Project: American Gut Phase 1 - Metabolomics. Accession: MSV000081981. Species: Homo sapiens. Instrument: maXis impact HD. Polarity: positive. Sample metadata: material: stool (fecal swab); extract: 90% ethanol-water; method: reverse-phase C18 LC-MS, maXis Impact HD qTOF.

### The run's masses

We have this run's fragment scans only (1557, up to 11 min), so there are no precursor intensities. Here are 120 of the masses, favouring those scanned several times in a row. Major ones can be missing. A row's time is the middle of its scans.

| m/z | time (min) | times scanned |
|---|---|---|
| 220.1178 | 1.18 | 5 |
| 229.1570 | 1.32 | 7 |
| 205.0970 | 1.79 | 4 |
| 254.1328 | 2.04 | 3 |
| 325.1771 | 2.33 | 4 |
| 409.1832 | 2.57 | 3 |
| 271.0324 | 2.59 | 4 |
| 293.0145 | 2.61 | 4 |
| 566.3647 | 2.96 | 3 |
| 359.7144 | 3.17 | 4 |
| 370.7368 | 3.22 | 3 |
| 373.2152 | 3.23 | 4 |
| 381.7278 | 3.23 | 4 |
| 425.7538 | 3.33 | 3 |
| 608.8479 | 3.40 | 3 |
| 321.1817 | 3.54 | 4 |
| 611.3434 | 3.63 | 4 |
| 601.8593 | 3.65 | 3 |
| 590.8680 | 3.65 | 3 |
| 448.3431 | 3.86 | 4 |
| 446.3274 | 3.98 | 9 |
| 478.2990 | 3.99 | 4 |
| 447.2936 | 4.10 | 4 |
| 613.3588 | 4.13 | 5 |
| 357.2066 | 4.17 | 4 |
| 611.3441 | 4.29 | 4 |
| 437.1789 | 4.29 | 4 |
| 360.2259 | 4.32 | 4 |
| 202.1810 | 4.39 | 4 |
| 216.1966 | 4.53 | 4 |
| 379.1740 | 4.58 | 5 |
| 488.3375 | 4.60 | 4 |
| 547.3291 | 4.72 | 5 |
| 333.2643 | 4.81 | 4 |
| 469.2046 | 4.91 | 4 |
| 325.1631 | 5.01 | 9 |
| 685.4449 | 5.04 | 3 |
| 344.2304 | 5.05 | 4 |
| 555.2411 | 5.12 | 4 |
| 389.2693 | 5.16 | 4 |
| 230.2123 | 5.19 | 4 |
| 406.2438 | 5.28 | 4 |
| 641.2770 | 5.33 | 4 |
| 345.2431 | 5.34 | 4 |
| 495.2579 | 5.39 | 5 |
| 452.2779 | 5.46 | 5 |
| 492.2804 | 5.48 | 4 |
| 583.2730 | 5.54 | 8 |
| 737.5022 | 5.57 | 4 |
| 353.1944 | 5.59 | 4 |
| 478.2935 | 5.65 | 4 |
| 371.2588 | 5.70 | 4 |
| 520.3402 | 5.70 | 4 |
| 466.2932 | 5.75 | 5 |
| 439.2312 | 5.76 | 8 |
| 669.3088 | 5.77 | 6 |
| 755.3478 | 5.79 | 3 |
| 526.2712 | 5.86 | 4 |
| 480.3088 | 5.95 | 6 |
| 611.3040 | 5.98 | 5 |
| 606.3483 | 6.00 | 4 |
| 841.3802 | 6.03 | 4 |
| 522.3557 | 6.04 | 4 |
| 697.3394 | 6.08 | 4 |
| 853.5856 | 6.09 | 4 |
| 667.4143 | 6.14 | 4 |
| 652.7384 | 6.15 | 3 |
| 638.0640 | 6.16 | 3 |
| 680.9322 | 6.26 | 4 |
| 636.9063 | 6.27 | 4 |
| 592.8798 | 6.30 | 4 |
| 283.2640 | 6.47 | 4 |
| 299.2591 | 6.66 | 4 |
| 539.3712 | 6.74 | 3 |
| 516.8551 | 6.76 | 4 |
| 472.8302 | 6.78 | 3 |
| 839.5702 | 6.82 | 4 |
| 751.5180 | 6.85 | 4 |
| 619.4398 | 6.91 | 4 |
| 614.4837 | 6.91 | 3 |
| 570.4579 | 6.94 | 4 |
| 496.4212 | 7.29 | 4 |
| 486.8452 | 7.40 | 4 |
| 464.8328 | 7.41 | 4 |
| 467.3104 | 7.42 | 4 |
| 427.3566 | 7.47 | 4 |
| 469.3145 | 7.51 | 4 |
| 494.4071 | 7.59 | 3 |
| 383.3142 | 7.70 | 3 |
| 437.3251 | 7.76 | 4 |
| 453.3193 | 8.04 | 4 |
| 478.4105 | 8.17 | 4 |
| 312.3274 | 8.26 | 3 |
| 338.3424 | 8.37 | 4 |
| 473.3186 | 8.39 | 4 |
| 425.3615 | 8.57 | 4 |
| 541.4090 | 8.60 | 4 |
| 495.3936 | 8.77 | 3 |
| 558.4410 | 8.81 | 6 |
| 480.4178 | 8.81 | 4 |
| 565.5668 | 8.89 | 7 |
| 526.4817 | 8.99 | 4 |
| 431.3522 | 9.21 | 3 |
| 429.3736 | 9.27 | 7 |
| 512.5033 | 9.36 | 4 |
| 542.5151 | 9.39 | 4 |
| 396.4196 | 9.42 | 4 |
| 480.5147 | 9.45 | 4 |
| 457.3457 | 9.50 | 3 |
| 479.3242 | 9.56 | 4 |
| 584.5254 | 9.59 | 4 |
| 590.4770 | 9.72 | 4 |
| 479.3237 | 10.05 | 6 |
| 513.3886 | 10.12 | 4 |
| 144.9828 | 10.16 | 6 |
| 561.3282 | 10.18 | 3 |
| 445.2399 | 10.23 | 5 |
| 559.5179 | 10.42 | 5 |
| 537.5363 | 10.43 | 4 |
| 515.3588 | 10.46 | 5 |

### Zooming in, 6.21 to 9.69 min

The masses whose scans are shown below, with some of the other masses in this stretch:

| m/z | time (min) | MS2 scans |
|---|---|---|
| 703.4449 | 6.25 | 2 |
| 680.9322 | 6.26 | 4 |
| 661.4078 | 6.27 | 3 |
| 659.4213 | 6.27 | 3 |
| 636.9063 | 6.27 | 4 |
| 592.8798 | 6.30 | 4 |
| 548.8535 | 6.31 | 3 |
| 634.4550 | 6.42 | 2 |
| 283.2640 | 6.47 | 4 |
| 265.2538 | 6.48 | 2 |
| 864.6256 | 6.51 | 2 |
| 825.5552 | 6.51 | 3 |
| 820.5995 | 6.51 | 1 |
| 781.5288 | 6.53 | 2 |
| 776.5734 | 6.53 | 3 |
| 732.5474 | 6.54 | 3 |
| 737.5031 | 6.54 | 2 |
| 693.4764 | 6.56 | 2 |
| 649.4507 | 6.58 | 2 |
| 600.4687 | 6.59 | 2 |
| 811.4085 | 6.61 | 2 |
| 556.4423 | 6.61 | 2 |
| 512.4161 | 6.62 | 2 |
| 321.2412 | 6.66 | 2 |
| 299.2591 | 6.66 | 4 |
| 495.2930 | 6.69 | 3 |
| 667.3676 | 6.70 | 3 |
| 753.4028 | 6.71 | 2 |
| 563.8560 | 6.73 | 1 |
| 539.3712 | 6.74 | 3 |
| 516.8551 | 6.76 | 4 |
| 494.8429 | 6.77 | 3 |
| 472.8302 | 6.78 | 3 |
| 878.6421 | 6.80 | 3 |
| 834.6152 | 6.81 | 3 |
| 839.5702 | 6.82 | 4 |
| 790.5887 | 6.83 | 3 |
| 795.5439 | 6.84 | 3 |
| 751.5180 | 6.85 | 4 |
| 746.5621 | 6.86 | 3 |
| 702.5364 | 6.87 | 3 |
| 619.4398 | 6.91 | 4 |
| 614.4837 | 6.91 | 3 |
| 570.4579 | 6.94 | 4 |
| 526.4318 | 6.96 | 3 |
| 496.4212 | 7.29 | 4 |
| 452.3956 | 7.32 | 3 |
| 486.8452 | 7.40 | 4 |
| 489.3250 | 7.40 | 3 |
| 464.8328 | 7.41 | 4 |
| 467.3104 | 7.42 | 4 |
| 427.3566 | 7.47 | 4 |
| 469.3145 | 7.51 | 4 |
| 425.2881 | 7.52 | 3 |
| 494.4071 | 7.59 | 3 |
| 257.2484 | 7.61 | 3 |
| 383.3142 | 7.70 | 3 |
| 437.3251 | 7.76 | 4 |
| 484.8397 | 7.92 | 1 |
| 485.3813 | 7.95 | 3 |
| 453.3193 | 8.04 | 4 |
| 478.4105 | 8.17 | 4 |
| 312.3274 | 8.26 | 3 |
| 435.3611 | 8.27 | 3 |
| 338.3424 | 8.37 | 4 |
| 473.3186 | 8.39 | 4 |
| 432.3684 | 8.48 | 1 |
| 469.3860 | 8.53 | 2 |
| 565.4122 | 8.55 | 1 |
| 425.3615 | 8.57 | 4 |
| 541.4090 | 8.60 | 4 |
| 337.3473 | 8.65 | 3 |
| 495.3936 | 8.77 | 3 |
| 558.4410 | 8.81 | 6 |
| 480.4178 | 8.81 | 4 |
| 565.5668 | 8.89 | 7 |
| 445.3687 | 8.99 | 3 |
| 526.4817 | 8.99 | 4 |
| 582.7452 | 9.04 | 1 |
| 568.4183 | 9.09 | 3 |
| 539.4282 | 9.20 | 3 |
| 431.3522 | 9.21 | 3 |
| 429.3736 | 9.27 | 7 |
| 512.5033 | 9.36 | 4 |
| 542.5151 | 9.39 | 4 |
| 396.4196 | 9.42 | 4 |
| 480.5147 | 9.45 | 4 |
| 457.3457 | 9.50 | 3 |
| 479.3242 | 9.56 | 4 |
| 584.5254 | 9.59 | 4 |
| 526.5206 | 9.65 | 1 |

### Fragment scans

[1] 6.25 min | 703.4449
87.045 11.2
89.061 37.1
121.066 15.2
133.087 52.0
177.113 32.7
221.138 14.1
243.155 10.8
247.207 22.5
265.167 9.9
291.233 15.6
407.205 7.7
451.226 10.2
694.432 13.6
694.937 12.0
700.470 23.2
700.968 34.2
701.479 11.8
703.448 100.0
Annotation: No formula scored well. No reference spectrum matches.

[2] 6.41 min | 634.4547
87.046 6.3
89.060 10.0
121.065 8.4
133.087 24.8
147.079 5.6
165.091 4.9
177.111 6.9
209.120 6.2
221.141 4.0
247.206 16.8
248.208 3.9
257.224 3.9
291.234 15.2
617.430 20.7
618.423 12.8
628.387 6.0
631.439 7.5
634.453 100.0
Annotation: Composition C33H64NO10+; not identified further.
Fragment ions: 89.060 = C4H9O2+; 121.065 = C8H9O+; 147.079 = C10H11O+; 165.091 = C10H13O2+; 177.111 = C8H17O4+; 209.120 = C15H15N+•; 221.141 = C13H19NO2+•; 247.206 = C17H27O+; 618.423 = C32H60NO10+ (loss of CH4); 634.453 = C33H64NO10+ precursor

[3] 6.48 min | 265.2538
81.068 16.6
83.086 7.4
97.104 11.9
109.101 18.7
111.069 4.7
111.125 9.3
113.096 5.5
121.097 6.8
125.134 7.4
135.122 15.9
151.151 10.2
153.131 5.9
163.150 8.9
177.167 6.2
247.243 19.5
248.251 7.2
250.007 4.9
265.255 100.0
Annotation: Neutral losses: H2O to 247.243. Small ions: 113.096 C7H13O+, 109.101 C8H13+, 83.086 C6H11+. No formula scored well. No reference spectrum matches.

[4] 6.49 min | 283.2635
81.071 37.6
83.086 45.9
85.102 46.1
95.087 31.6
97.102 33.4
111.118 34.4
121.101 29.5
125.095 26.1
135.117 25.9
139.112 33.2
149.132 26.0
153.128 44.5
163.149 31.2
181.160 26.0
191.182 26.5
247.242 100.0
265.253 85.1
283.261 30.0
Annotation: Composition C18H35O2+; not identified further.
Fragment ions: 83.086 = C6H11+; 97.102 = C7H13+ (loss of C11H22O2); 121.101 = C9H13+; 125.095 = C8H13O+ (loss of C10H22O); 135.117 = C10H15+; 139.112 = C9H15O+ (loss of C9H20O); 149.132 = C11H17+; 153.128 = C10H17O+ (loss of C8H18O); 247.242 = C18H31+ (loss of 2 H2O); 265.253 = C18H33O+ (loss of H2O); 283.261 = C18H35O2+ precursor

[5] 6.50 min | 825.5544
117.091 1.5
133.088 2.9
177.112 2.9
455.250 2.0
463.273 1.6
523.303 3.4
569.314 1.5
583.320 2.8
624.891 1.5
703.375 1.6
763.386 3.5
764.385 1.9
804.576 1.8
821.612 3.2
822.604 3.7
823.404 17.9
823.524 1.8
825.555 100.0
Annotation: Best ion formula, uncertain: C40H82NaO15+. Another ion of the same compound would help confirm this.

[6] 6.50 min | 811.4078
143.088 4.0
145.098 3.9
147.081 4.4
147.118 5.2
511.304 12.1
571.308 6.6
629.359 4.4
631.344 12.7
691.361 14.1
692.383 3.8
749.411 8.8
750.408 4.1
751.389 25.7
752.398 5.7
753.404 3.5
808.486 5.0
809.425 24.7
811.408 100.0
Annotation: Best ion formula, uncertain: C39H64NaO16+.
Fragment ions: 511.304 = C29H44NaO6+; 631.344 = C33H52NaO10+ (loss of C6H12O6); 691.361 = C35H56NaO12+ (loss of C4H8O4); 749.411 = C38H62NaO13+ (loss of CH2O3); 811.408 = C39H64NaO16+ precursor

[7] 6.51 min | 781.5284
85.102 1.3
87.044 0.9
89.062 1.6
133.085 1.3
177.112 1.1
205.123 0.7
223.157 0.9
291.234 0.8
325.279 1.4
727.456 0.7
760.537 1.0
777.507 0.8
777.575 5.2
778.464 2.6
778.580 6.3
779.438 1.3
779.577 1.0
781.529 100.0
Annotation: Best ion formula, uncertain: C38H78NaO14+. Another ion of the same compound would help confirm this.

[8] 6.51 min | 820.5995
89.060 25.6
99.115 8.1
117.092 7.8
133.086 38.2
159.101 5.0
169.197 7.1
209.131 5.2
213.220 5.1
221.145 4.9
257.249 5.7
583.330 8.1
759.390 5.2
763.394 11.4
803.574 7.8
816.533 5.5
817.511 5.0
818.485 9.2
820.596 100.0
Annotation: Likely formula C40H82O15 ([M+NH4]+, ion C40H86NO15+).

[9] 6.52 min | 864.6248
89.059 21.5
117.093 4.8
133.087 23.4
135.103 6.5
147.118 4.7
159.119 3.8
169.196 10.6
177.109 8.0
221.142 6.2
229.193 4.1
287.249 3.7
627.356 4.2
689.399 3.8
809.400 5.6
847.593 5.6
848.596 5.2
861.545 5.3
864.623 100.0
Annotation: Best ion formula, uncertain: C42H90NO16+.

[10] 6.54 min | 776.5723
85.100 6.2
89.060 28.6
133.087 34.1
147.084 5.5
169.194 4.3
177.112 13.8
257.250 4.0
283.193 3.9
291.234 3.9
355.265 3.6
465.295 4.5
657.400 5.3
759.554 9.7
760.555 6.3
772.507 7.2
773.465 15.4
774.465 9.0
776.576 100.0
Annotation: Best ion formula, uncertain: C38H82NO14+.

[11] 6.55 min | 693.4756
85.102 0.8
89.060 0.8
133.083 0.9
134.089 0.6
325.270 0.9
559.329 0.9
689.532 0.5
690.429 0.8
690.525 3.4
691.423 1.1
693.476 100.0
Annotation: Best ion formula, uncertain: C36H69O12+. This scan alone may not settle the call.

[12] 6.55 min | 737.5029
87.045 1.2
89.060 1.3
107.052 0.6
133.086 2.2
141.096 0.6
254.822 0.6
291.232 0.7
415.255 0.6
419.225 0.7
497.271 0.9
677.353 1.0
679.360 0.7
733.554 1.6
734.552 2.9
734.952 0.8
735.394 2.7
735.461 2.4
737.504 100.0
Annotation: Best ion formula, uncertain: C36H74NaO13+. Another ion of the same compound would help confirm this.

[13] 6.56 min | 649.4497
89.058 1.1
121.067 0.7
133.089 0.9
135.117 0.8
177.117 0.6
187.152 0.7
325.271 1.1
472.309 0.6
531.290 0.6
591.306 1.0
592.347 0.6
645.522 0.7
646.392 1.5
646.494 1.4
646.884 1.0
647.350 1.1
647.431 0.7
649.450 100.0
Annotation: Best ion formula, uncertain: C32H66NaO11+. This scan alone may not settle the call.

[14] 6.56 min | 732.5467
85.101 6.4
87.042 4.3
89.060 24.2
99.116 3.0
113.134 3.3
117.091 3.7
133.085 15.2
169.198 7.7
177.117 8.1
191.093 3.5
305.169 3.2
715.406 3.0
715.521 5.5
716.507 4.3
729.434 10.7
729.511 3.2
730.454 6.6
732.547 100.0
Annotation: Likely formula C36H74O13 ([M+NH4]+, ion C36H78NO13+).

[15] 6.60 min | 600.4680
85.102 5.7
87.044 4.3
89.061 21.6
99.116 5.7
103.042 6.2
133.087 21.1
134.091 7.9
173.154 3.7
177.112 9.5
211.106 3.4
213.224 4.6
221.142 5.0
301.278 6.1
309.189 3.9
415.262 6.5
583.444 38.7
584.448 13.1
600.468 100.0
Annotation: [M+NH4]+ of C30H62O10; a weak lead is Polidocanol, CCCCCCCCCCCCOCCOCCOCCOCCOCCOCCOCCOCCOCCO or something close to it.
Fragment ions: 85.102 = C6H13+; 87.044 = C4H7O2+; 99.116 = C7H15+; 173.154 = C10H21O2+; 177.112 = C8H17O4+; 221.142 = C13H19NO2+•; 309.189 = C14H29O7+; 583.444 = C30H63O10+ (loss of NH3); 600.468 = C30H66NO10+ precursor

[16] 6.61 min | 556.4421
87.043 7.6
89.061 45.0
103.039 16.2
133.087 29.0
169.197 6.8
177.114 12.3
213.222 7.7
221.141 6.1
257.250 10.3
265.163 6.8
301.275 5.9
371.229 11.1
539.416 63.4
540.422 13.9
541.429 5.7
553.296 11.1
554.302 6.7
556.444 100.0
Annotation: Likely formula C28H58O9 ([M+NH4]+, ion C28H62NO9+). This scan alone may not settle the call.
Fragment ions: 87.043 = C4H7O2+; 103.039 = C4H7O3+; 177.114 = C11H15NO+•; 213.222 = C14H29O+; 265.163 = C12H25O6+; 371.229 = C16H35O9+ (loss of C12H27N); 539.416 = C28H59O9+ (loss of NH3); 556.444 = C28H62NO9+ precursor
Candidates for C28H58O9 [M+NH4]+, with the chance of each: Octaethylene glycol monododecyl ether, CCCCCCCCCCCCOCCOCCOCCOCCOCCOCCOCCOCCO (0.38); CCCCCCCCCCOCCOCCOCCOCCOCCOCCOCCOCCOCC (0.03); none of these (0.59)

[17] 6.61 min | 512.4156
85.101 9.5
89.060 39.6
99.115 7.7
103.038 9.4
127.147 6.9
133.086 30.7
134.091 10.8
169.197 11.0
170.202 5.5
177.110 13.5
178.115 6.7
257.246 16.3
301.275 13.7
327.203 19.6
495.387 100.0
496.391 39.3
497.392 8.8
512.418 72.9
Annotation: [M+NH4]+ of C26H54O8; a weak lead is Dodecylheptaglycol, CCCCCCCCCCCCOCCOCCOCCOCCOCCOCCOCCO or something close to it.
Fragment ions: 85.101 = C6H13+; 89.060 = C4H9O2+; 103.038 = C4H7O3+; 127.147 = C9H19+; 257.246 = C16H33O2+; 327.203 = C14H31O8+ (loss of C12H27N); 495.387 = C26H55O8+ (loss of NH3); 512.418 = C26H58NO8+ precursor

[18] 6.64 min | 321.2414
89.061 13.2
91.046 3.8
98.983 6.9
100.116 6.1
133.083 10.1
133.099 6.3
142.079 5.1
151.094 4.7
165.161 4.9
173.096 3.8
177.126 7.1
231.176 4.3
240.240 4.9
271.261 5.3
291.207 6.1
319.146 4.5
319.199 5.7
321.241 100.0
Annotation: Best ion formula, uncertain: C20H33O3+. This scan alone may not settle the call.

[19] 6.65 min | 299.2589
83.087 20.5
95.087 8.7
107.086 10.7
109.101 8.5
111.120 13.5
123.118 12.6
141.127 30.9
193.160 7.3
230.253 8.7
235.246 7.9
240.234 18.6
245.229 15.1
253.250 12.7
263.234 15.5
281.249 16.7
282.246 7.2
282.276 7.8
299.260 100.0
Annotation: Small ions: 141.127 C9H17O+, 109.101 C8H13+. No formula scored well. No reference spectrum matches.

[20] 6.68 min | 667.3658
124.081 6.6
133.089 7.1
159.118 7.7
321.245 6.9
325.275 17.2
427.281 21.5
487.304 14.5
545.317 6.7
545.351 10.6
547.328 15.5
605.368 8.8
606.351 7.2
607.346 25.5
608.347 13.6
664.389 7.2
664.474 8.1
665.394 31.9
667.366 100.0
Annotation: Neutral losses: C2H4O2 to 607.346, C6H12O6 to 487.304. No formula scored well. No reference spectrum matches.

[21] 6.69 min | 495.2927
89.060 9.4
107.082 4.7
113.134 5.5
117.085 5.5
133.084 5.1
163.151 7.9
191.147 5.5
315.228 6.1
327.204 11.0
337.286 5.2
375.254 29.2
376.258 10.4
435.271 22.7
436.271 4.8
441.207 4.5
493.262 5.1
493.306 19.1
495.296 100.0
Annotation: Neutral losses: C2H4O2 to 435.271, C6H12O6 to 315.228. Small ions: 89.060 C4H9O2+. Commonly read as 89.060 (polyethylene glycol unit), though other structures fit. No formula scored well. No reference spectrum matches.

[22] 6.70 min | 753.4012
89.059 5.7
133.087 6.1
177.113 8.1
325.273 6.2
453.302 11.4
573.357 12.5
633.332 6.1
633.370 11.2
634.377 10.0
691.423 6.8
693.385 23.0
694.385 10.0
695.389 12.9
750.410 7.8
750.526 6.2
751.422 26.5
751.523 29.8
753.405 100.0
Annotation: Small ions: 89.059 C4H9O2+. Commonly read as 89.059 (polyethylene glycol unit), though other structures fit. No formula scored well. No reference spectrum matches.

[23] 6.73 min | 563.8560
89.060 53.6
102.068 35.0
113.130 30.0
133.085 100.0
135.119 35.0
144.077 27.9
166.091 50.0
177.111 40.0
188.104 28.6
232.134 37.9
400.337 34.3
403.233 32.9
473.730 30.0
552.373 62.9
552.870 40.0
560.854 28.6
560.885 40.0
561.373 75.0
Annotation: Small ions: 89.060 C4H9O2+. Commonly read as 89.060 (polyethylene glycol unit), though other structures fit. No formula scored well. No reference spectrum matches.

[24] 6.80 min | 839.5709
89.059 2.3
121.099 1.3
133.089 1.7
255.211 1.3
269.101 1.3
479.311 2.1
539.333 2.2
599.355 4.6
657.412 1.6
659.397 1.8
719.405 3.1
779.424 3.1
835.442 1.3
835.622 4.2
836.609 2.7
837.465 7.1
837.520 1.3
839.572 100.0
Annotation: Best ion formula, uncertain: C41H84NaO15+. Another ion of the same compound would help confirm this.

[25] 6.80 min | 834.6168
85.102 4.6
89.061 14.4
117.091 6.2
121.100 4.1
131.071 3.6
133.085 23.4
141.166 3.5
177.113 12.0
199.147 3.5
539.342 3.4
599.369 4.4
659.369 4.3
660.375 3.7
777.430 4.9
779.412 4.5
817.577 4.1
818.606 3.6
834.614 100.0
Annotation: Best ion formula, uncertain: C41H88NO15+. This scan alone may not settle the call.

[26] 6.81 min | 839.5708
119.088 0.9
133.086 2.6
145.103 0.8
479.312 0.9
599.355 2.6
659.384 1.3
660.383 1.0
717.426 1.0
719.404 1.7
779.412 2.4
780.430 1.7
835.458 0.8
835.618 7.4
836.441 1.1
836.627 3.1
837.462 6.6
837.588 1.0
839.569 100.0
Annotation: Best ion formula, uncertain: C41H84NaO15+. Another ion of the same compound would help confirm this.

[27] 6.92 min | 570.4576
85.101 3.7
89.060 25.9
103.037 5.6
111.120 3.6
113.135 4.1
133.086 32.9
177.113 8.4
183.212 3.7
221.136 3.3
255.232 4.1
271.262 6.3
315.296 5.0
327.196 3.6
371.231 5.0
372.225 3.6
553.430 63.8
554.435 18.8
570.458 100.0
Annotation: Likely formula C29H60O9 ([M+NH4]+, ion C29H64NO9+).
Fragment ions: 85.101 = C6H13+; 89.060 = C4H9O2+; 177.113 = C11H15NO+•; 255.232 = C16H31O2+; 271.262 = C17H35O2+; 553.430 = C29H61O9+ (loss of NH3); 570.458 = C29H64NO9+ precursor
Candidates for C29H60O9 [M+NH4]+, with the chance of each: CCCCCCCCCCCCCOCCOCCOCCOCCOCCOCCOCCOCCO (0.33); CC(C)CCCCCCCCCCOCCOCCOCCOCCOCCOCCOCCOCCO (0.07); none of these (0.60)

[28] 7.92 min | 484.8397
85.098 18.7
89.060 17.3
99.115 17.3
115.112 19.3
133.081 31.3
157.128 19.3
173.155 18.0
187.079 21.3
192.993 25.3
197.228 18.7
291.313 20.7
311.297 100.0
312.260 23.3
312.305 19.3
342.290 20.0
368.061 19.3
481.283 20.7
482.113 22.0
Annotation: Small ions: 115.112 C7H15O+, 89.060 C4H9O2+. Commonly read as 89.060 (polyethylene glycol unit), though other structures fit. No formula scored well. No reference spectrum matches.

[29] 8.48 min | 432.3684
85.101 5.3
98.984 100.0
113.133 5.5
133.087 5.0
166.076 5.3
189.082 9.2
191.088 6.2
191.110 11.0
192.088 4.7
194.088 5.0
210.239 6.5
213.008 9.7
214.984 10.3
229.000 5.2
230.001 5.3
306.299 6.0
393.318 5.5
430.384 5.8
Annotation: Small ions: 113.133 C8H17+, 85.101 C6H13+. No formula scored well. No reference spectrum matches.

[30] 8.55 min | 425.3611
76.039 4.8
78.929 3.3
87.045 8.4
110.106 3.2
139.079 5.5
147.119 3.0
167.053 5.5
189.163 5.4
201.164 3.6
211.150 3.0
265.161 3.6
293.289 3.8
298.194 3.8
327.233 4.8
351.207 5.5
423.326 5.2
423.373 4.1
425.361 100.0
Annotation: Best ion formula, uncertain: C26H49O4+. This scan alone may not settle the call.

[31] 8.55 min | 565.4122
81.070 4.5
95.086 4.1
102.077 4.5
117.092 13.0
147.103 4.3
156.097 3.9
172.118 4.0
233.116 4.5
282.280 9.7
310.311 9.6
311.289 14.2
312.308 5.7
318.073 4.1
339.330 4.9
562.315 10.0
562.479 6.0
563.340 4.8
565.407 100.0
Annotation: Composition C33H57O7+; not identified further. This scan alone may not settle the call.

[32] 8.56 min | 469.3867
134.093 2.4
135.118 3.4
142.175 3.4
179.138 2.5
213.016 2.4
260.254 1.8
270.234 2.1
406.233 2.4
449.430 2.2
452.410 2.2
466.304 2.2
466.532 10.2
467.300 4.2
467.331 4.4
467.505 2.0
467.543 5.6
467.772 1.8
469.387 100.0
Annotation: Best ion formula, uncertain: C26H54NaO5+. Another ion of the same compound would help confirm this.

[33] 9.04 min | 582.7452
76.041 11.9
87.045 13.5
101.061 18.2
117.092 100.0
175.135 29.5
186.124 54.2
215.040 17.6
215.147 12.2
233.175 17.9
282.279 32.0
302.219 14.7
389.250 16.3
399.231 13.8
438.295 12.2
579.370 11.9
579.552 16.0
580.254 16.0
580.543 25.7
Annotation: Small ions: 87.045 C4H7O2+. No formula scored well. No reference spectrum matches.

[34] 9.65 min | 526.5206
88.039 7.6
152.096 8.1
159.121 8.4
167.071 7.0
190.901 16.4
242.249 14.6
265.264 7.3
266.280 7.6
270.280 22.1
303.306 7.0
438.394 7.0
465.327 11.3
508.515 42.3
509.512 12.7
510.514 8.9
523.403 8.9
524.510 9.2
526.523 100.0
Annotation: Small ions: 167.071 C9H11O3+, 88.039 C3H6NO2+. No formula scored well. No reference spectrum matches.

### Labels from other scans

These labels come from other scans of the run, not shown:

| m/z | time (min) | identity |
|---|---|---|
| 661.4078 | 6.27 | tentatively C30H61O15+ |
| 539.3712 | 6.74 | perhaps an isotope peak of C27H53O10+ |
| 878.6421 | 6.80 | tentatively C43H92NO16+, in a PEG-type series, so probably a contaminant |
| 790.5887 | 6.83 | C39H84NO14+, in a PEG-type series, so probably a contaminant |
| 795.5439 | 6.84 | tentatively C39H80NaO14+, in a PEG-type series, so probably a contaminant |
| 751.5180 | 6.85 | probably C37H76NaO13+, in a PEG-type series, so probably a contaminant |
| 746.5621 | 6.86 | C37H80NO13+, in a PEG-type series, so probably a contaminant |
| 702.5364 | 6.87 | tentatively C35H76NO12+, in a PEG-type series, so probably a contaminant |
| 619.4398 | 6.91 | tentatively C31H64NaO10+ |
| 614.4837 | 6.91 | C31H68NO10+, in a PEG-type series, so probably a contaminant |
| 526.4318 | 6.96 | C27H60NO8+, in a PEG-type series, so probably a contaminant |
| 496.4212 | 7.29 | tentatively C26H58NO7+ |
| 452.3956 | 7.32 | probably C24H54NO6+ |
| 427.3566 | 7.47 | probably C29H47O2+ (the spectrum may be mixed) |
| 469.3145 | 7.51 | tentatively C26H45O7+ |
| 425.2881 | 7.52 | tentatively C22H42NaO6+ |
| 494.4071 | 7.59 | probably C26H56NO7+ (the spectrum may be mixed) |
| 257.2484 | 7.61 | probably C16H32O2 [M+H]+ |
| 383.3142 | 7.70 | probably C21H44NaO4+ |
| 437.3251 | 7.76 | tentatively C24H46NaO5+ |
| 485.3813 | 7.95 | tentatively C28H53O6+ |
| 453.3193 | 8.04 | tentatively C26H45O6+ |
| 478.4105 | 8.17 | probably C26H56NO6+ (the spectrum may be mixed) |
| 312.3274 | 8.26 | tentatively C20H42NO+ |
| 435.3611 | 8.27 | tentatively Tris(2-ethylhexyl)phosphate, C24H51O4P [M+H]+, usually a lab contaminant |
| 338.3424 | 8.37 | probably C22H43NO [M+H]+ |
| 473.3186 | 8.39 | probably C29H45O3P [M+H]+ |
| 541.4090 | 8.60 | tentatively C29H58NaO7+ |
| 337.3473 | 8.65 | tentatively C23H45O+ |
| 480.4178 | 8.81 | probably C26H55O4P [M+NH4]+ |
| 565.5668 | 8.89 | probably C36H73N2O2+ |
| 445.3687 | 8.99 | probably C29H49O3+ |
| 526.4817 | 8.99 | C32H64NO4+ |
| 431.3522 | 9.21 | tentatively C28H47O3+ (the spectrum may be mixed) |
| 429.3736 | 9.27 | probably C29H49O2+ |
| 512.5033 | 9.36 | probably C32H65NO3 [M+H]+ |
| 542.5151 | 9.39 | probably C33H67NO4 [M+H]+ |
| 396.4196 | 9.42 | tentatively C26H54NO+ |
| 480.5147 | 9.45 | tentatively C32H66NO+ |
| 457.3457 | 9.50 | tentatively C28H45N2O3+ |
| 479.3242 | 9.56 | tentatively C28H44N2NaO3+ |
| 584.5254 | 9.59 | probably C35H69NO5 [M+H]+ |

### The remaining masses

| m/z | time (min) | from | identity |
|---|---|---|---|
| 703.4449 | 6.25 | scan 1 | not assigned |
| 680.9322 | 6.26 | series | probably a PEG-type polymer or detergent, one of a series with steps of C2H4O |
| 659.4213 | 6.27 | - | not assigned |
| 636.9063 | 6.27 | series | probably a PEG-type polymer or detergent, one of a series with steps of C2H4O |
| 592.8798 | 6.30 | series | probably a PEG-type polymer or detergent, one of a series with steps of C2H4O |
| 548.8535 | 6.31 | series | probably a PEG-type polymer or detergent, one of a series with steps of C2H4O |
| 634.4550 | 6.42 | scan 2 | C33H64NO10+ |
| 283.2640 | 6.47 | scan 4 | C18H35O2+ |
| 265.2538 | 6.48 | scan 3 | not assigned |
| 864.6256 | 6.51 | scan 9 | tentatively C42H90NO16+, in a PEG-type series, so probably a contaminant |
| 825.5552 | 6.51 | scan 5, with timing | probably [M+Na]+ of the molecule that gives 820.5995 (C40H82O15), in a PEG-type series, so probably a contaminant |
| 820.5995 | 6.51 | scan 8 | probably C40H82O15 [M+NH4]+, in a PEG-type series, so probably a contaminant |
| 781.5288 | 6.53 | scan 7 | tentatively C38H78NaO14+ |
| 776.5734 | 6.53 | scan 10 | tentatively C38H82NO14+, in a PEG-type series, so probably a contaminant |
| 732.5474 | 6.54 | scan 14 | probably C36H74O13 [M+NH4]+, in a PEG-type series, so probably a contaminant |
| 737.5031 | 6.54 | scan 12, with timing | probably [M+Na]+ of the molecule that gives 732.5474 (C36H74O13), in a PEG-type series, so probably a contaminant |
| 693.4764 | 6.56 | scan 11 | tentatively C36H69O12+ |
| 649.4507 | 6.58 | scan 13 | tentatively C32H66NaO11+ |
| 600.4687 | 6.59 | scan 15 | tentatively Polidocanol or an isomer, C30H62O10 [M+NH4]+, usually a lab contaminant |
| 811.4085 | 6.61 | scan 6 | tentatively C39H64NaO16+ |
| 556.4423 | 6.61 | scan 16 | probably C28H58O9 [M+NH4]+, in a PEG-type series, so probably a contaminant |
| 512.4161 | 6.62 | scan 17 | tentatively Dodecylheptaglycol or an isomer, C26H54O8 [M+NH4]+, usually a lab contaminant |
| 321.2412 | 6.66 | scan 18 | tentatively C20H33O3+ |
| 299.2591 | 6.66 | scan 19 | not assigned |
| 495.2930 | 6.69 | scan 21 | not assigned |
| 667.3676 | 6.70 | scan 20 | not assigned |
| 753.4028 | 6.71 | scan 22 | not assigned |
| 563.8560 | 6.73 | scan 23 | not assigned |
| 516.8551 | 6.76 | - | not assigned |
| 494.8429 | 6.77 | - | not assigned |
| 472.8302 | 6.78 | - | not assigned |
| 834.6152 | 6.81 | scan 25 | tentatively C41H88NO15+, in a PEG-type series, so probably a contaminant |
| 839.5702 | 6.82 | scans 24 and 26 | tentatively C41H84NaO15+, in a PEG-type series, so probably a contaminant |
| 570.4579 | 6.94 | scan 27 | probably C29H60O9 [M+NH4]+, in a PEG-type series, so probably a contaminant |
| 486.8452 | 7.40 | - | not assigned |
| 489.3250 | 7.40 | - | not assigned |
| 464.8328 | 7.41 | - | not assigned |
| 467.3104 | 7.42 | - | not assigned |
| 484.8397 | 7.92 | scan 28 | not assigned |
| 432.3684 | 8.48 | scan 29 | not assigned |
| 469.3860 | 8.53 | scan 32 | tentatively C26H54NaO5+ |
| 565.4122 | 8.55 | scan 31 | probably C33H57O7+ |
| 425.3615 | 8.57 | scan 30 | tentatively C26H49O4+ |
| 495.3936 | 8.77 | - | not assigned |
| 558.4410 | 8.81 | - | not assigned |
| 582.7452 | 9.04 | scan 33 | not assigned |
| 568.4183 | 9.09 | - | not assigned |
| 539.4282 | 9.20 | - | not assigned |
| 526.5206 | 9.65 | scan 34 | not assigned |

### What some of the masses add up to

- At 6.51 min, 2 masses probably come from one molecule, C40H82O15, in a PEG-type series, so probably a contaminant: 820.5995 [M+NH4]+ and 825.5552 [M+Na]+.
- At 6.54 min, 2 masses probably come from one molecule, C36H74O13, in a PEG-type series, so probably a contaminant: 732.5474 [M+NH4]+ and 737.5031 [M+Na]+.